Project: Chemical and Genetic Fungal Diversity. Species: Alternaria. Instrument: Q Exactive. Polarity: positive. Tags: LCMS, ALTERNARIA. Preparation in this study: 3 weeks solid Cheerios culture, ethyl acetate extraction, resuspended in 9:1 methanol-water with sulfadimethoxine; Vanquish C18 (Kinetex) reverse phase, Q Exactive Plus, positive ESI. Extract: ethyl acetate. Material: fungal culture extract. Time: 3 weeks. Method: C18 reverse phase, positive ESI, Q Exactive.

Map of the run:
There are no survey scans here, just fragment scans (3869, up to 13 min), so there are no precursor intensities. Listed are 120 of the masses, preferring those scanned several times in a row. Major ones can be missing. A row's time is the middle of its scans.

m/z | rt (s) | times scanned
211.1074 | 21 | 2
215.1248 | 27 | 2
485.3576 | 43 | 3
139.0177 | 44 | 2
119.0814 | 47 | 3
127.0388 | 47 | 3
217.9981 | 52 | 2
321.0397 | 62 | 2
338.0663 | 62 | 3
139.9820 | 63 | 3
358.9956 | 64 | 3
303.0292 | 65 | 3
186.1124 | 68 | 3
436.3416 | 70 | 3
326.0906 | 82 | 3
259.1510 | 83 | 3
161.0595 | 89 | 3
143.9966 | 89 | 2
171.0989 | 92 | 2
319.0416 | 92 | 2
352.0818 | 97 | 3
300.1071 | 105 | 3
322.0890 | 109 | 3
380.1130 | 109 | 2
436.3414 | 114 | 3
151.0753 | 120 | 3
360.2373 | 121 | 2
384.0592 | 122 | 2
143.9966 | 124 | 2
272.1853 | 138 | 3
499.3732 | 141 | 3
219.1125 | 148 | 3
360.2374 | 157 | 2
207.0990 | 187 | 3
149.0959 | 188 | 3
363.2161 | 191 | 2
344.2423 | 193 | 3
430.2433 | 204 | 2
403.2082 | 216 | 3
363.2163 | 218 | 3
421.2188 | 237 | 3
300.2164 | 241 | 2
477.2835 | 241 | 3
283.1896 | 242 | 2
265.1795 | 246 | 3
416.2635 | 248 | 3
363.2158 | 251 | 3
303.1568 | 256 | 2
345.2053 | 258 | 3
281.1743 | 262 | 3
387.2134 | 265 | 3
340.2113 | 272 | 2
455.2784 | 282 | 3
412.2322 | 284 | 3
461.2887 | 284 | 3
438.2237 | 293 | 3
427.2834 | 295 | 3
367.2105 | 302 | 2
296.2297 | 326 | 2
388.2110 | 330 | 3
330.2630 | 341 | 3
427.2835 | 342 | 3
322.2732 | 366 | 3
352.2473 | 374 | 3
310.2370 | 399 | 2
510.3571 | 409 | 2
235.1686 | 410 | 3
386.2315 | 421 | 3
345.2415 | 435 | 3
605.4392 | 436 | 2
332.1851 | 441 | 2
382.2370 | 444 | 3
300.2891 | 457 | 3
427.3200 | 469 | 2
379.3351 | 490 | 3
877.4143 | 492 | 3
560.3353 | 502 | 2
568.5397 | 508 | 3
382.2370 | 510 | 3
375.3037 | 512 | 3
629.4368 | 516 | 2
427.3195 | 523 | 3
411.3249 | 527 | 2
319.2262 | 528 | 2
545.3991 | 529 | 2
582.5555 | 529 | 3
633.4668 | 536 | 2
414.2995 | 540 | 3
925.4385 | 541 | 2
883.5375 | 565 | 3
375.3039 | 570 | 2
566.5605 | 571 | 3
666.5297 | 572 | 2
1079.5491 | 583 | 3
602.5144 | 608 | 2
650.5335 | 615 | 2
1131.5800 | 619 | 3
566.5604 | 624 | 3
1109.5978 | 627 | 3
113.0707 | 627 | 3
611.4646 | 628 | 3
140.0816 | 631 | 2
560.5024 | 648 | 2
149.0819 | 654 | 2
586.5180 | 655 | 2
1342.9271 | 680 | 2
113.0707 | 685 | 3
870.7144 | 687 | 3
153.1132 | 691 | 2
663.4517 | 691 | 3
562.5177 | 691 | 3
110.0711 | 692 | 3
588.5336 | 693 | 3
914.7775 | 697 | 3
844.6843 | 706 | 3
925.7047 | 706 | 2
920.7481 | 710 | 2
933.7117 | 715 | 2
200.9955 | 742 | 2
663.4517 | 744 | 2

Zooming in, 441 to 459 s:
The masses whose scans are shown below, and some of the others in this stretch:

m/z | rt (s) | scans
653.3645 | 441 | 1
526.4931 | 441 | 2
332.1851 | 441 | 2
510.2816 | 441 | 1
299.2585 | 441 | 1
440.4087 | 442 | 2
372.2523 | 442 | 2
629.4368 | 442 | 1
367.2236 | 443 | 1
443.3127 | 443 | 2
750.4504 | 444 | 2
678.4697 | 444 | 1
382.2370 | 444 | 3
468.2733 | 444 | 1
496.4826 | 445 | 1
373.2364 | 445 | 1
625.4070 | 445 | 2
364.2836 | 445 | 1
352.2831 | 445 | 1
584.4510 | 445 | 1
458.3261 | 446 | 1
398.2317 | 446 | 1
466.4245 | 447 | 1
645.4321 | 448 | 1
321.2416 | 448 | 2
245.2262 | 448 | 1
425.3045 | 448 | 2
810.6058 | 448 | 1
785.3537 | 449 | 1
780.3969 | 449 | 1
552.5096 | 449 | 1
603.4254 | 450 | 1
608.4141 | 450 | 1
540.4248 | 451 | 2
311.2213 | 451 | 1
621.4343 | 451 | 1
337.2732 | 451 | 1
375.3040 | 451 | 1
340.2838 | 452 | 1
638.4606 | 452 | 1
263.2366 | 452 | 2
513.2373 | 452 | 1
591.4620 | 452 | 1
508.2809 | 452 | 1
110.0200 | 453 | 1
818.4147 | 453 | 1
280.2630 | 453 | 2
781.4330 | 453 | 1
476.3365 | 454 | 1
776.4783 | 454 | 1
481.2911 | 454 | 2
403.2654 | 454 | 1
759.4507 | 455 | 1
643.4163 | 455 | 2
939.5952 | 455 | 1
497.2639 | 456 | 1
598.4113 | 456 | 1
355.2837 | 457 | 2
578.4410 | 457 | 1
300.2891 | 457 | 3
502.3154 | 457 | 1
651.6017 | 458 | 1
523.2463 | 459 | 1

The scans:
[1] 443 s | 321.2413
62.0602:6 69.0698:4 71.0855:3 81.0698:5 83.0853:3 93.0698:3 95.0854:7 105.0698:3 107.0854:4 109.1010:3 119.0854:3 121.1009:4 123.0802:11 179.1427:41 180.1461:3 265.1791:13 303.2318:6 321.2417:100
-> A weak lead: FA 20:4;O, C20H32O3, [M+H]+.
Annotated peaks: 321.2417 = precursor; 303.2318 = C20H31O2+ (loss of H2O); 265.1791 = C16H25O3+ (loss of C4H8); 179.1427 = C12H19O+ (loss of C8H14O2); 123.0802 = C8H11O+ (loss of C12H22O2); 119.0854 = C9H11+; 109.1010 = C8H13+; 107.0854 = C8H11+; 105.0698 = C8H9+; 95.0854 = C7H11+; 93.0698 = C7H9+; 83.0853 = C6H11+; 81.0698 = C6H9+; 71.0855 = C5H11+; 69.0698 = C5H9+

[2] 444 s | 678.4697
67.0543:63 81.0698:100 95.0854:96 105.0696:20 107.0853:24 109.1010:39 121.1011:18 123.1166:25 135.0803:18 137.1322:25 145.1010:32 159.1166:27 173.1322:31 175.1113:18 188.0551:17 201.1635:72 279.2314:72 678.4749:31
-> Ion formula probably C35H69NO9P+. The call may need more than this one scan.
Annotated peaks: 678.4749 = precursor; 279.2314 = C18H31O2+; 201.1635 = C15H21+; 188.0551 = C7H10NO5+; 175.1113 = C12H15O+; 173.1322 = C13H17+; 159.1166 = C12H15+; 145.1010 = C11H13+; 137.1322 = C10H17+; 135.0803 = C9H11O+; 123.1166 = C9H15+; 109.1010 = C8H13+; 107.0853 = C8H11+; 105.0696 = C8H9+; 95.0854 = C7H11+; 81.0698 = C6H9+; 67.0543 = C5H7+

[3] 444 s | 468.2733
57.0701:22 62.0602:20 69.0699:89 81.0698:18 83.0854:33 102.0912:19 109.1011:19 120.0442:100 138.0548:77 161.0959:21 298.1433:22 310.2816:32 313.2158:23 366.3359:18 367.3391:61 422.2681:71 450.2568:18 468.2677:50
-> C28H38NO5+; most likely C28H37NO5 as [M+H]+. No structure assigned.
Annotated peaks: 422.2681 = C27H36NO3+ (loss of CH2O2); 313.2158 = C21H29O2+ (loss of C7H9NO3); 298.1433 = C18H20NO3+ (loss of C10H18O2); 161.0959 = C11H13O+; 138.0548 = C7H8NO2+; 120.0442 = C7H6NO+; 109.1011 = C8H13+; 102.0912 = C5H12NO+; 83.0854 = C6H11+; 81.0698 = C6H9+; 69.0699 = C5H9+; 62.0602 = C2H8NO+; 57.0701 = C4H9+

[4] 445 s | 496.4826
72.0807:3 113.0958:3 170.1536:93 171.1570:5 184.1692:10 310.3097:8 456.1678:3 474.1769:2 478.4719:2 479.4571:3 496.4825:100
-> C30H62N3O2+; most likely C30H61N3O2 as [M+H]+. No structure assigned. Likely class: Fatty Acyls.
Chance of each structure for C30H61N3O2 [M+H]+: CCCCCCCCCCCCCCCC(=O)NCCCCNCCCNC(=O)CCCCCC (in silico) (0.11); other (0.89)
Annotated peaks: 496.4825 = precursor; 310.3097 = C20H40NO+ (loss of C10H22N2O); 184.1692 = C11H22NO+; 170.1536 = C10H20NO+

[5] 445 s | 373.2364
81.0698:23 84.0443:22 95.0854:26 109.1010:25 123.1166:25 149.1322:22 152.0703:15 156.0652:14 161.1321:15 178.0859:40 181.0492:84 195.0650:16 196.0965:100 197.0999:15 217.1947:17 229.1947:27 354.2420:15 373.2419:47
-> C23H33O4+; most likely C23H32O4 as [M+H]+. No structure assigned. A better scan would help confirm this.
Annotated peaks: 229.1947 = C17H25+ (loss of C6H8O4); 217.1947 = C16H25+ (loss of C7H8O4); 195.0650 = C10H11O4+ (loss of C13H22); 181.0492 = C9H9O4+ (loss of C14H24); 161.1321 = C12H17+; 149.1322 = C11H17+; 123.1166 = C9H15+; 109.1010 = C8H13+; 95.0854 = C7H11+; 81.0698 = C6H9+

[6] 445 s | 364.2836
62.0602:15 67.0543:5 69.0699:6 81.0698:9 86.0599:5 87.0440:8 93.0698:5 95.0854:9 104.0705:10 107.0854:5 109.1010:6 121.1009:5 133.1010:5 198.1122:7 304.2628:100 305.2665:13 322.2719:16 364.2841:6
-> The ion is C22H38NO3+.
Chance of each structure for C22H37NO3 [M+H]+: CCC=CCC=CCC=CCCCCCCCC(=O)NCCOC(C)=O (in silico) (0.10); other (0.90)
Annotated peaks: 364.2841 = precursor; 304.2628 = C20H34NO+ (loss of C2H4O2); 198.1122 = C10H16NO3+ (loss of C12H22); 133.1010 = C10H13+; 109.1010 = C8H13+; 107.0854 = C8H11+; 104.0705 = C4H10NO2+; 95.0854 = C7H11+; 93.0698 = C7H9+; 87.0440 = C4H7O2+; 86.0599 = C4H8NO+; 81.0698 = C6H9+; 69.0699 = C5H9+; 67.0543 = C5H7+; 62.0602 = C2H8NO+

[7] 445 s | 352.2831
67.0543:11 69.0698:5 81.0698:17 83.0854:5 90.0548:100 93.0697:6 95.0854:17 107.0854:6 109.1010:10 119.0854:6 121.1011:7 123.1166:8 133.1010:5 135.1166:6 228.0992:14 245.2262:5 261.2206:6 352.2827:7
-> C21H37NO3, [M+H]+: FA 18:2 amide of alanine or an isomer (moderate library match).
Annotated peaks: 352.2827 = precursor; 245.2262 = C18H29+ (loss of C3H9NO3); 135.1166 = C10H15+; 133.1010 = C10H13+; 123.1166 = C9H15+; 119.0854 = C9H11+; 109.1010 = C8H13+; 107.0854 = C8H11+; 95.0854 = C7H11+; 93.0697 = C7H9+; 90.0548 = C3H8NO2+; 83.0854 = C6H11+; 81.0698 = C6H9+; 69.0698 = C5H9+; 67.0543 = C5H7+

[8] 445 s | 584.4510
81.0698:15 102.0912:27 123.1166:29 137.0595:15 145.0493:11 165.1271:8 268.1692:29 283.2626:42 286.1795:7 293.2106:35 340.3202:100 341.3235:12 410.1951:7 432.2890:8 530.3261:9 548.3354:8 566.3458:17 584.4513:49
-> C33H62NO7+; most likely C33H61NO7 as [M+H]+. No structure assigned. Likely class: Fatty Acyls.
Chance of each structure for C33H61NO7 [M+H]+: CCCCCCCCCCCCCCCC(=O)OCCN1C(C)(C)CC(OC(=O)CCC(=O)OCCO)CC1(C)C (in silico) (0.19); other (0.81)
Annotated peaks: 584.4513 = precursor; 340.3202 = C21H42NO2+; 293.2106 = C18H29O3+; 286.1795 = C18H24NO2+; 283.2626 = C18H35O2+; 268.1692 = C18H22NO+; 165.1271 = C11H17O+; 145.0493 = C6H9O4+; 137.0595 = C8H9O2+; 123.1166 = C9H15+; 102.0912 = C5H12NO+; 81.0698 = C6H9+

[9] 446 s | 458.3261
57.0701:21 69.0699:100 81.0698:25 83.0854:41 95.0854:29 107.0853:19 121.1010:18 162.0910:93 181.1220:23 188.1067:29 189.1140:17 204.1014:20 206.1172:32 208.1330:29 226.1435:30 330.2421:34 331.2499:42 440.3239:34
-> Formula candidates: C28H44NO4+ 0.84. Under C28H44NO4+: peaks explained: 330.2421 C21H32NO2+, 226.1435 C12H20NO3+, 208.1330 C12H18NO2+, 206.1172 C12H16NO2+, 204.1014 C12H14NO2+, 188.1067 C12H14NO+, 181.1220 C11H17O2+, 162.0910 C10H12NO+, 107.0853 C8H11+, 95.0854 C7H11+, 83.0854 C6H11+, 81.0698 C6H9+, 69.0699 C5H9+, 57.0701 C4H9+.

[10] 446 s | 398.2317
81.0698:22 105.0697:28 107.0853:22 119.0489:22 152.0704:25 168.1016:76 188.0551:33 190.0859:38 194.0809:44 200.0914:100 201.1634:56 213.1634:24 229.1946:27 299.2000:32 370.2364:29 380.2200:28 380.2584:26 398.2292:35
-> Ion formula probably C24H32NO4+.
Chance of each structure for C24H31NO4 [M+H]+: CC=CC=CC1C=CC2CC(C)C=CC2C1(C)C(O)=C1C(=O)NC(C(C)O)C1=O (in silico) (0.12); Altercrasin E, CC=CC1C=C2C=CC3CC(C)CCC3C2(C)C(=O)C12C(=O)NC(C(C)O)C2=O (0.04); other (0.84)
Annotated peaks: 398.2292 = precursor; 370.2364 = C23H32NO3+ (loss of CO); 299.2000 = C20H27O2+ (loss of C4H5NO2); 229.1946 = C17H25+ (loss of C7H7NO4); 213.1634 = C16H21+ (loss of C8H11NO4); 201.1634 = C15H21+ (loss of C9H11NO4); 200.0914 = C9H14NO4+ (loss of C15H18); 194.0809 = C10H12NO3+; 190.0859 = C11H12NO2+; 168.1016 = C9H14NO2+; 152.0704 = C8H10NO2+; 119.0489 = C8H7O+; 107.0853 = C8H11+; 105.0697 = C8H9+; 81.0698 = C6H9+

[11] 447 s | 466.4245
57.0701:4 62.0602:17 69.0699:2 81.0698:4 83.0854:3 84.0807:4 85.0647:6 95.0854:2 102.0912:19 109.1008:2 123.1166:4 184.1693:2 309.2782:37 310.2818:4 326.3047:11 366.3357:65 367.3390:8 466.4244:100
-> C29H56NO3+; most likely C29H55NO3 as [M+H]+. No structure assigned.
Chance of each structure for C29H55NO3 [M+H]+: CCCCCCCCC=CCCCCCCCC(=O)OCCN1C(C)(C)CC(O)CC1(C)C (in silico) (0.18); other (0.82)
Annotated peaks: 466.4244 = precursor; 366.3357 = C23H44NO2+ (loss of C6H12O); 326.3047 = C20H40NO2+ (loss of C9H16O); 309.2782 = C20H37O2+ (loss of C9H19NO); 123.1166 = C9H15+; 102.0912 = C5H12NO+; 85.0647 = C5H9O+; 84.0807 = C5H10N+; 83.0854 = C6H11+; 81.0698 = C6H9+; 62.0602 = C2H8NO+; 57.0701 = C4H9+

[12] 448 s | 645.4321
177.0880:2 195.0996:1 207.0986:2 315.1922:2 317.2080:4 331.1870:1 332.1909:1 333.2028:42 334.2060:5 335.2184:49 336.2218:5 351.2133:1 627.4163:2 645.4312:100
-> C36H62NaO8+; most likely C36H62O8 as [M+Na]+. No structure assigned.
Annotated peaks: 645.4312 = precursor; 335.2184 = C18H32NaO4+; 333.2028 = C18H30NaO4+; 317.2080 = C18H30NaO3+; 315.1922 = C18H28NaO3+

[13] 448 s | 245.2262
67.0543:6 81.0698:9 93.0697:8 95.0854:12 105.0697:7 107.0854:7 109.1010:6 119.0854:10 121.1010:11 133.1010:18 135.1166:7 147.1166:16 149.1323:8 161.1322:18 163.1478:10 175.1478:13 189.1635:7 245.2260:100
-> The ion is C18H29+.
Annotated peaks: 245.2260 = precursor; 189.1635 = C14H21+ (loss of C4H8); 175.1478 = C13H19+ (loss of C5H10); 163.1478 = C12H19+ (loss of C6H10); 161.1322 = C12H17+ (loss of C6H12); 149.1323 = C11H17+ (loss of C7H12); 147.1166 = C11H15+ (loss of C7H14); 135.1166 = C10H15+ (loss of C8H14); 133.1010 = C10H13+ (loss of C8H16); 119.0854 = C9H11+ (loss of C9H18); 109.1010 = C8H13+ (loss of C10H16); 107.0854 = C8H11+ (loss of C10H18); 105.0697 = C8H9+ (loss of C10H20); 95.0854 = C7H11+ (loss of C11H18); 93.0697 = C7H9+ (loss of C11H20); 81.0698 = C6H9+ (loss of C12H20); 67.0543 = C5H7+ (loss of C13H22)

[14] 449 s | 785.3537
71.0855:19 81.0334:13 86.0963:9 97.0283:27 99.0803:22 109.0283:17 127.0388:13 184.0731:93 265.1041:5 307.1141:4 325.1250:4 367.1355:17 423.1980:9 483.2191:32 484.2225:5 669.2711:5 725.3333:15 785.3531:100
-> Mass differences fit C2H4O2 to 725.3333. Fragments with one fitting formula: 127.0388 C6H7O3+, 109.0283 C6H5O2+, 99.0803 C6H11O+, 97.0283 C5H5O2+, 86.0963 C5H12N+, 81.0334 C5H5O+, 71.0855 C5H11+.

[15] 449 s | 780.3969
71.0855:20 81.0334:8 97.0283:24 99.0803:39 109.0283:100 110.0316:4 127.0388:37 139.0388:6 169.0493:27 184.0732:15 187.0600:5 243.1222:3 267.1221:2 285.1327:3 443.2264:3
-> Ion formula probably C36H62NO17+.
Annotated peaks: 187.0600 = C8H11O5+; 169.0493 = C8H9O4+; 139.0388 = C7H7O3+; 127.0388 = C6H7O3+; 109.0283 = C6H5O2+; 99.0803 = C6H11O+; 97.0283 = C5H5O2+; 81.0334 = C5H5O+; 71.0855 = C5H11+

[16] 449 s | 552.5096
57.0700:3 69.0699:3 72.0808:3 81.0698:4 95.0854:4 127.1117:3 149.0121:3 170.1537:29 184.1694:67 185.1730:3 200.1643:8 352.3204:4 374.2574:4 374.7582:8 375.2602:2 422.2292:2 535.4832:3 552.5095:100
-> Ion formula probably C33H66N3O3+. A better scan would help confirm this.
Annotated peaks: 552.5095 = precursor; 535.4832 = C33H63N2O3+ (loss of NH3); 352.3204 = C22H42NO2+; 200.1643 = C11H22NO2+; 184.1694 = C11H22NO+; 170.1537 = C10H20NO+; 127.1117 = C8H15O+; 95.0854 = C7H11+; 81.0698 = C6H9+; 69.0699 = C5H9+; 57.0700 = C4H9+

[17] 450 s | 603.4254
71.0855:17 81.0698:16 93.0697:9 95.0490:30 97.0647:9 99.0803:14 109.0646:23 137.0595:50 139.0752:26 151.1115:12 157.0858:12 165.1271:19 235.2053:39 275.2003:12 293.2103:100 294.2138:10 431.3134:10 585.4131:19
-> Ion formula probably C36H59O7+.
Annotated peaks: 585.4131 = C36H57O6+ (loss of H2O); 431.3134 = C27H43O4+ (loss of C9H16O3); 293.2103 = C18H29O3+; 275.2003 = C18H27O2+; 235.2053 = C16H27O+; 165.1271 = C11H17O+; 157.0858 = C8H13O3+; 151.1115 = C10H15O+; 139.0752 = C8H11O2+; 137.0595 = C8H9O2+; 109.0646 = C7H9O+; 99.0803 = C6H11O+; 97.0647 = C6H9O+; 95.0490 = C6H7O+; 93.0697 = C7H9+; 81.0698 = C6H9+; 71.0855 = C5H11+

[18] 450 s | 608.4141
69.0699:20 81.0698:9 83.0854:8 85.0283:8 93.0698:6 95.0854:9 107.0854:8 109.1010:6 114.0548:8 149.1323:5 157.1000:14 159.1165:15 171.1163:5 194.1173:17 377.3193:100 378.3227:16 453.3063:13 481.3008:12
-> C34H58NO8+; most likely C34H54O8 as [M+NH4]+. No structure assigned.

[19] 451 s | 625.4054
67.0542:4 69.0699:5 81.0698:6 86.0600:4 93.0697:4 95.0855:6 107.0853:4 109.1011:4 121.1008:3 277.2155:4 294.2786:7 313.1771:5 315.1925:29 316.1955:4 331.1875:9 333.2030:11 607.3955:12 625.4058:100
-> C36H58NaO7+; most likely C36H58O7 as [M+Na]+. No structure assigned.
Annotated peaks: 625.4058 = precursor; 607.3955 = C36H56NaO6+ (loss of H2O); 333.2030 = C18H30NaO4+; 331.1875 = C18H28NaO4+; 315.1925 = C18H28NaO3+; 313.1771 = C18H26NaO3+; 277.2155 = C18H29O2+; 109.1011 = C8H13+; 107.0853 = C8H11+; 95.0855 = C7H11+; 93.0697 = C7H9+; 81.0698 = C6H9+; 69.0699 = C5H9+; 67.0542 = C5H7+

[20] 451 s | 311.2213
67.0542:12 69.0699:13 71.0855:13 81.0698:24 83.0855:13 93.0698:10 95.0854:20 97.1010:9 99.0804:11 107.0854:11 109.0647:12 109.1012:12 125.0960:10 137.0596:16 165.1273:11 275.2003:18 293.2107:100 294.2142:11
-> The ion is C18H31O4+.
Annotated peaks: 293.2107 = C18H29O3+ (loss of H2O); 275.2003 = C18H27O2+ (loss of 2 H2O); 165.1273 = C11H17O+ (loss of C7H14O3); 137.0596 = C8H9O2+ (loss of C10H22O2); 125.0960 = C8H13O+ (loss of C10H18O3); 109.1012 = C8H13+; 109.0647 = C7H9O+; 107.0854 = C8H11+; 99.0804 = C6H11O+; 97.1010 = C7H13+; 95.0854 = C7H11+; 93.0698 = C7H9+; 83.0855 = C6H11+; 81.0698 = C6H9+; 71.0855 = C5H11+; 69.0699 = C5H9+; 67.0542 = C5H7+

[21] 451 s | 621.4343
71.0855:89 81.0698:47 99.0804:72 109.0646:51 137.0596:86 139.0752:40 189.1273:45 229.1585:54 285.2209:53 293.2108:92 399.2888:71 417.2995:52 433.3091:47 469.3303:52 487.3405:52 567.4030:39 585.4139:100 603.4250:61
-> Ion formula probably C36H61O8+. This ion alone may not settle the call.
Annotated peaks: 603.4250 = C36H59O7+ (loss of H2O); 585.4139 = C36H57O6+ (loss of 2 H2O); 567.4030 = C36H55O5+ (loss of 3 H2O); 487.3405 = C30H47O5+ (loss of C6H14O3); 417.2995 = C26H41O4+; 399.2888 = C26H39O3+; 293.2108 = C18H29O3+; 285.2209 = C20H29O+; 229.1585 = C16H21O+; 189.1273 = C13H17O+; 139.0752 = C8H11O2+; 137.0596 = C8H9O2+; 109.0646 = C7H9O+; 99.0804 = C6H11O+; 81.0698 = C6H9+; 71.0855 = C5H11+

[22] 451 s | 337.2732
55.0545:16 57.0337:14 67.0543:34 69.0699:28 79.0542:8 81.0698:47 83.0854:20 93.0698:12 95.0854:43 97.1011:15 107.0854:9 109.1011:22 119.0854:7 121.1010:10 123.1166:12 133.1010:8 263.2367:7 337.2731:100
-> The ion is C21H37O3+.
Annotated peaks: 337.2731 = precursor; 263.2367 = C18H31O+ (loss of C3H6O2); 133.1010 = C10H13+; 123.1166 = C9H15+; 119.0854 = C9H11+; 109.1011 = C8H13+; 107.0854 = C8H11+; 97.1011 = C7H13+; 95.0854 = C7H11+; 93.0698 = C7H9+; 83.0854 = C6H11+; 81.0698 = C6H9+; 79.0542 = C6H7+; 69.0699 = C5H9+; 67.0543 = C5H7+; 57.0337 = C3H5O+; 55.0545 = C4H7+

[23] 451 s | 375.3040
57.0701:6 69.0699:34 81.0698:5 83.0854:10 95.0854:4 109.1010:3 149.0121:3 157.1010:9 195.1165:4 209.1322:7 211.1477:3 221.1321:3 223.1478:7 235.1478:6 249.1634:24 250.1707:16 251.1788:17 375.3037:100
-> The ion is C28H39+.
Annotated peaks: 375.3037 = precursor; 251.1788 = C19H23+ (loss of C9H16); 250.1707 = C19H22+•; 249.1634 = C19H21+ (loss of C9H18); 235.1478 = C18H19+ (loss of C10H20); 223.1478 = C17H19+ (loss of C11H20); 221.1321 = C17H17+ (loss of C11H22); 211.1477 = C16H19+ (loss of C12H20); 209.1322 = C16H17+ (loss of C12H22); 195.1165 = C15H15+ (loss of C13H24); 157.1010 = C12H13+; 109.1010 = C8H13+; 95.0854 = C7H11+; 83.0854 = C6H11+; 81.0698 = C6H9+; 69.0699 = C5H9+; 57.0701 = C4H9+

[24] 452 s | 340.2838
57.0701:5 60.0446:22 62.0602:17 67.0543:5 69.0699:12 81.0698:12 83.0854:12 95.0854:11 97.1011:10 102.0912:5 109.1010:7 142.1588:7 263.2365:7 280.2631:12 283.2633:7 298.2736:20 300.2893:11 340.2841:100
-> The ion is C20H38NO3+.
Annotated peaks: 340.2841 = precursor; 298.2736 = C18H36NO2+ (loss of C2H2O); 283.2633 = C18H35O2+ (loss of C2H3NO); 280.2631 = C18H34NO+ (loss of C2H4O2); 263.2365 = C18H31O+ (loss of C2H7NO2); 142.1588 = C9H20N+ (loss of C11H18O3); 109.1010 = C8H13+; 102.0912 = C5H12NO+; 97.1011 = C7H13+; 95.0854 = C7H11+; 83.0854 = C6H11+; 81.0698 = C6H9+; 69.0699 = C5H9+; 67.0543 = C5H7+; 62.0602 = C2H8NO+; 60.0446 = C2H6NO+; 57.0701 = C4H9+

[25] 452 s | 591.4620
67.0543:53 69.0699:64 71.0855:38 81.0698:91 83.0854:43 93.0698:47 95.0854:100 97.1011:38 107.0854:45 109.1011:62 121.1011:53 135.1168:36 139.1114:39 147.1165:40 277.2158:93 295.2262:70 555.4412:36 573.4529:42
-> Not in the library, but it fragments like a known compound (CC(=O)OC(C)(C)C1CCC(C)(C2CCC3(C)C2CCC2C4(C)CCC(O)C(C)(C)C4CCC23C)O1) offset by +88.0524 = +C4H8O2. 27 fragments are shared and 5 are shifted. So [M+H]+ of C36H62O6. The formula is firmer than the structure.
Annotated peaks: 555.4412 = C36H59O4+ (loss of 2 H2O); 295.2262 = C18H31O3+; 277.2158 = C18H29O2+; 147.1165 = C11H15+; 135.1168 = C10H15+; 109.1011 = C8H13+; 107.0854 = C8H11+; 97.1011 = C7H13+; 95.0854 = C7H11+; 93.0698 = C7H9+; 83.0854 = C6H11+; 81.0698 = C6H9+; 69.0699 = C5H9+; 67.0543 = C5H7+

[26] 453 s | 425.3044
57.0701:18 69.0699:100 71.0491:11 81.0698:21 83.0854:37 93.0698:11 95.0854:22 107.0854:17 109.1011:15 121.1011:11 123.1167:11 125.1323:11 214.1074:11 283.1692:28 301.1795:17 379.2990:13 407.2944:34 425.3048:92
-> The ion is C28H41O3+.
Annotated peaks: 425.3048 = precursor; 407.2944 = C28H39O2+ (loss of H2O); 379.2990 = C27H39O+ (loss of CH2O2); 301.1795 = C19H25O3+ (loss of C9H16); 283.1692 = C19H23O2+ (loss of C9H18O); 125.1323 = C9H17+; 123.1167 = C9H15+; 109.1011 = C8H13+; 107.0854 = C8H11+; 95.0854 = C7H11+; 93.0698 = C7H9+; 83.0854 = C6H11+; 81.0698 = C6H9+; 71.0491 = C4H7O+; 69.0699 = C5H9+; 57.0701 = C4H9+

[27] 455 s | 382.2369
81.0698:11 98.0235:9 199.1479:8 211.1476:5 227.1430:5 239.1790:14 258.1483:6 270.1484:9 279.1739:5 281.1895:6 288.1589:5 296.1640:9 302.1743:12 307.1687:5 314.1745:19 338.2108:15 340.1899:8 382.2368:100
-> The ion is C24H32NO3+.
Annotated peaks: 382.2368 = precursor; 340.1899 = C21H26NO3+ (loss of C3H6); 338.2108 = C22H28NO2+ (loss of C2H4O); 314.1745 = C19H24NO3+ (loss of C5H8); 307.1687 = C21H23O2+ (loss of C3H9NO); 302.1743 = C18H24NO3+ (loss of C6H8); 296.1640 = C19H22NO2+ (loss of C5H10O); 288.1589 = C17H22NO3+ (loss of C7H10); 281.1895 = C20H25O+ (loss of C4H7NO2); 279.1739 = C20H23O+ (loss of C4H9NO2); 270.1484 = C17H20NO2+ (loss of C7H12O); 258.1483 = C16H20NO2+ (loss of C8H12O); 239.1790 = C18H23+ (loss of C6H9NO3); 227.1430 = C16H19O+ (loss of C8H13NO2); 211.1476 = C16H19+ (loss of C8H13NO3); 199.1479 = C15H19+ (loss of C9H13NO3); 98.0235 = C4H4NO2+; 81.0698 = C6H9+

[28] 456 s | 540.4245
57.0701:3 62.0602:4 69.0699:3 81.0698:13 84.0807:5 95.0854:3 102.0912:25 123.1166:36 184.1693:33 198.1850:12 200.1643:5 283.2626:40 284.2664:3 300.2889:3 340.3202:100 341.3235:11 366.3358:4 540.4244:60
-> C31H58NO6+; most likely C31H57NO6 as [M+H]+. No structure assigned. Likely class: Fatty Acyls.
Chance of each structure for C31H57NO6 [M+H]+: CCCCCCCCCCCCCCCC(=O)OCCN1C(C)(C)CC(OC(=O)CCC(=O)O)CC1(C)C (in silico) (0.23); other (0.77)
Annotated peaks: 540.4244 = precursor; 366.3358 = C23H44NO2+ (loss of C8H14O4); 340.3202 = C21H42NO2+; 283.2626 = C18H35O2+; 200.1643 = C11H22NO2+; 198.1850 = C12H24NO+; 184.1693 = C11H22NO+; 123.1166 = C9H15+; 102.0912 = C5H12NO+; 84.0807 = C5H10N+; 81.0698 = C6H9+; 62.0602 = C2H8NO+

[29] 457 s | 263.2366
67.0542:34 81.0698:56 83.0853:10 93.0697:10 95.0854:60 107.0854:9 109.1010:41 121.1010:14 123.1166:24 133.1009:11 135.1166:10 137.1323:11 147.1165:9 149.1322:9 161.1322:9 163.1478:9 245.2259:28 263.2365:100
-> The ion is C18H31O+. Likely class: Fatty Acyls.
Annotated peaks: 263.2365 = precursor; 245.2259 = C18H29+ (loss of H2O); 163.1478 = C12H19+ (loss of C6H12O); 161.1322 = C12H17+ (loss of C6H14O); 149.1322 = C11H17+ (loss of C7H14O); 147.1165 = C11H15+ (loss of C7H16O); 137.1323 = C10H17+ (loss of C8H14O); 135.1166 = C10H15+ (loss of C8H16O); 133.1009 = C10H13+ (loss of C8H18O); 123.1166 = C9H15+ (loss of C9H16O); 109.1010 = C8H13+ (loss of C10H18O); 107.0854 = C8H11+ (loss of C10H20O); 95.0854 = C7H11+ (loss of C11H20O); 93.0697 = C7H9+ (loss of C11H22O); 83.0853 = C6H11+ (loss of C12H20O); 81.0698 = C6H9+ (loss of C12H22O); 67.0542 = C5H7+ (loss of C13H24O)

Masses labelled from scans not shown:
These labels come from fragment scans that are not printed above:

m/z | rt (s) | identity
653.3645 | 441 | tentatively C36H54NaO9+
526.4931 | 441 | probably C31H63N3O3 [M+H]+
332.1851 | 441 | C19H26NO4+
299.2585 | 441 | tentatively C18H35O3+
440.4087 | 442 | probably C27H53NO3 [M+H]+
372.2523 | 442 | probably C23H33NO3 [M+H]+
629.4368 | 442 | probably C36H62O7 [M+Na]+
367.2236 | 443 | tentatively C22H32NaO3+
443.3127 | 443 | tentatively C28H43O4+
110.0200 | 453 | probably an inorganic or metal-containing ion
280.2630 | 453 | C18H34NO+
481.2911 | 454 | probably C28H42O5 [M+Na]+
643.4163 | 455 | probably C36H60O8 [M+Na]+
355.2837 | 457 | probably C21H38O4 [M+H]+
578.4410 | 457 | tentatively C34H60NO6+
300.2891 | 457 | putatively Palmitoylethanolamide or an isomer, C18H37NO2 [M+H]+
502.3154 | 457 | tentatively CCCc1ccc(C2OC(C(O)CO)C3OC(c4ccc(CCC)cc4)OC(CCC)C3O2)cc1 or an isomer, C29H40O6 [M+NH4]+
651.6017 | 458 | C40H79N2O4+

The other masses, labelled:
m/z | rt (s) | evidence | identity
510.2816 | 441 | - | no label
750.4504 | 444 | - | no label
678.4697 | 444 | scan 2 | tentatively C35H69NO9P+
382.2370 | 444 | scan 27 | C24H32NO3+
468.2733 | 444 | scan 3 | probably C28H37NO5 [M+H]+
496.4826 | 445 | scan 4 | probably C30H61N3O2 [M+H]+
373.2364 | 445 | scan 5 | probably C23H32O4 [M+H]+
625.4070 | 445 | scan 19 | probably C36H58O7 [M+Na]+
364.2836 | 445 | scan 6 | C22H38NO3+
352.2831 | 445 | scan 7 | tentatively FA 18:2 amide of alanine or an isomer, C21H37NO3 [M+H]+
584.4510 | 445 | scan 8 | probably C33H61NO7 [M+H]+
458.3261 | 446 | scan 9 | no label
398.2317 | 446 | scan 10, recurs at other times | tentatively C24H32NO4+ (perhaps background, or a peak's tail)
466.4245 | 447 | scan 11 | probably C29H55NO3 [M+H]+
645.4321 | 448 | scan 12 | probably C36H62O8 [M+Na]+
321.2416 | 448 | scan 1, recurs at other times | tentatively FA 20:4;O, C20H32O3 [M+H]+ (perhaps background, or a peak's tail)
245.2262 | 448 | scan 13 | C18H29+
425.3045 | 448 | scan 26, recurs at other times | C28H41O3+ (perhaps background, or a peak's tail)
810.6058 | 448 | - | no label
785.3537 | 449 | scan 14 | no label
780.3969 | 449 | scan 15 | tentatively C36H62NO17+
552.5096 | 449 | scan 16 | tentatively C33H66N3O3+
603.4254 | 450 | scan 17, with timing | probably [M+H]+ of the molecule that gives 625.4070 (C36H58O7)
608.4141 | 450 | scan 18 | probably C34H54O8 [M+NH4]+
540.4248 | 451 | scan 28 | probably C31H57NO6 [M+H]+
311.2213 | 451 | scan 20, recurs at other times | C18H31O4+ (perhaps background, or a peak's tail)
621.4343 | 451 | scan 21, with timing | probably [M+H]+ of the molecule that gives 643.4163 (C36H60O8)
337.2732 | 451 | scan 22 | C21H37O3+
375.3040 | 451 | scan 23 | C28H39+
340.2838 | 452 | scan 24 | C20H38NO3+
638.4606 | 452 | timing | probably [M+NH4]+ of the molecule that gives 643.4163 (C36H60O8)
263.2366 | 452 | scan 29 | C18H31O+
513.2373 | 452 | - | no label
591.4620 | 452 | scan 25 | probably C36H62O6 [M+H]+
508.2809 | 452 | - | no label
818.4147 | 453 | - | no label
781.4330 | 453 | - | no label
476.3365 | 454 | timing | probably [M+NH4]+ of the molecule that gives 481.2911 (C28H42O5)
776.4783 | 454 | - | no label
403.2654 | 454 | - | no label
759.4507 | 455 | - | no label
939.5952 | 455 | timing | probably [2M+Na]+ of the molecule that gives 481.2911 (C28H42O5)
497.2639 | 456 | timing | probably [M+K]+ of the molecule that gives 481.2911 (C28H42O5)
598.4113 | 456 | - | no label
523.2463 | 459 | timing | probably [M+K]+ of the molecule that gives 502.3154 (C29H40O6)

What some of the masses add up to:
- At 445 s, 2 masses probably come from one molecule, C36H58O7: 625.4070 [M+Na]+ and 603.4254 [M+H]+.
- At 454 s, 4 masses probably come from one molecule, C28H42O5: 481.2911 [M+Na]+, 476.3365 [M+NH4]+, 497.2639 [M+K]+ and 939.5952 [2M+Na]+.
- At 455 s, 3 masses probably come from one molecule, C36H60O8: 643.4163 [M+Na]+, 621.4343 [M+H]+ and 638.4606 [M+NH4]+.
- At 457 s, 2 masses probably come from one molecule, tentatively CCCc1ccc(C2OC(C(O)CO)C3OC(c4ccc(CCC)cc4)OC(CCC)C3O2)cc1 or an isomer (C29H40O6): 502.3154 [M+NH4]+ and 523.2463 [M+K]+.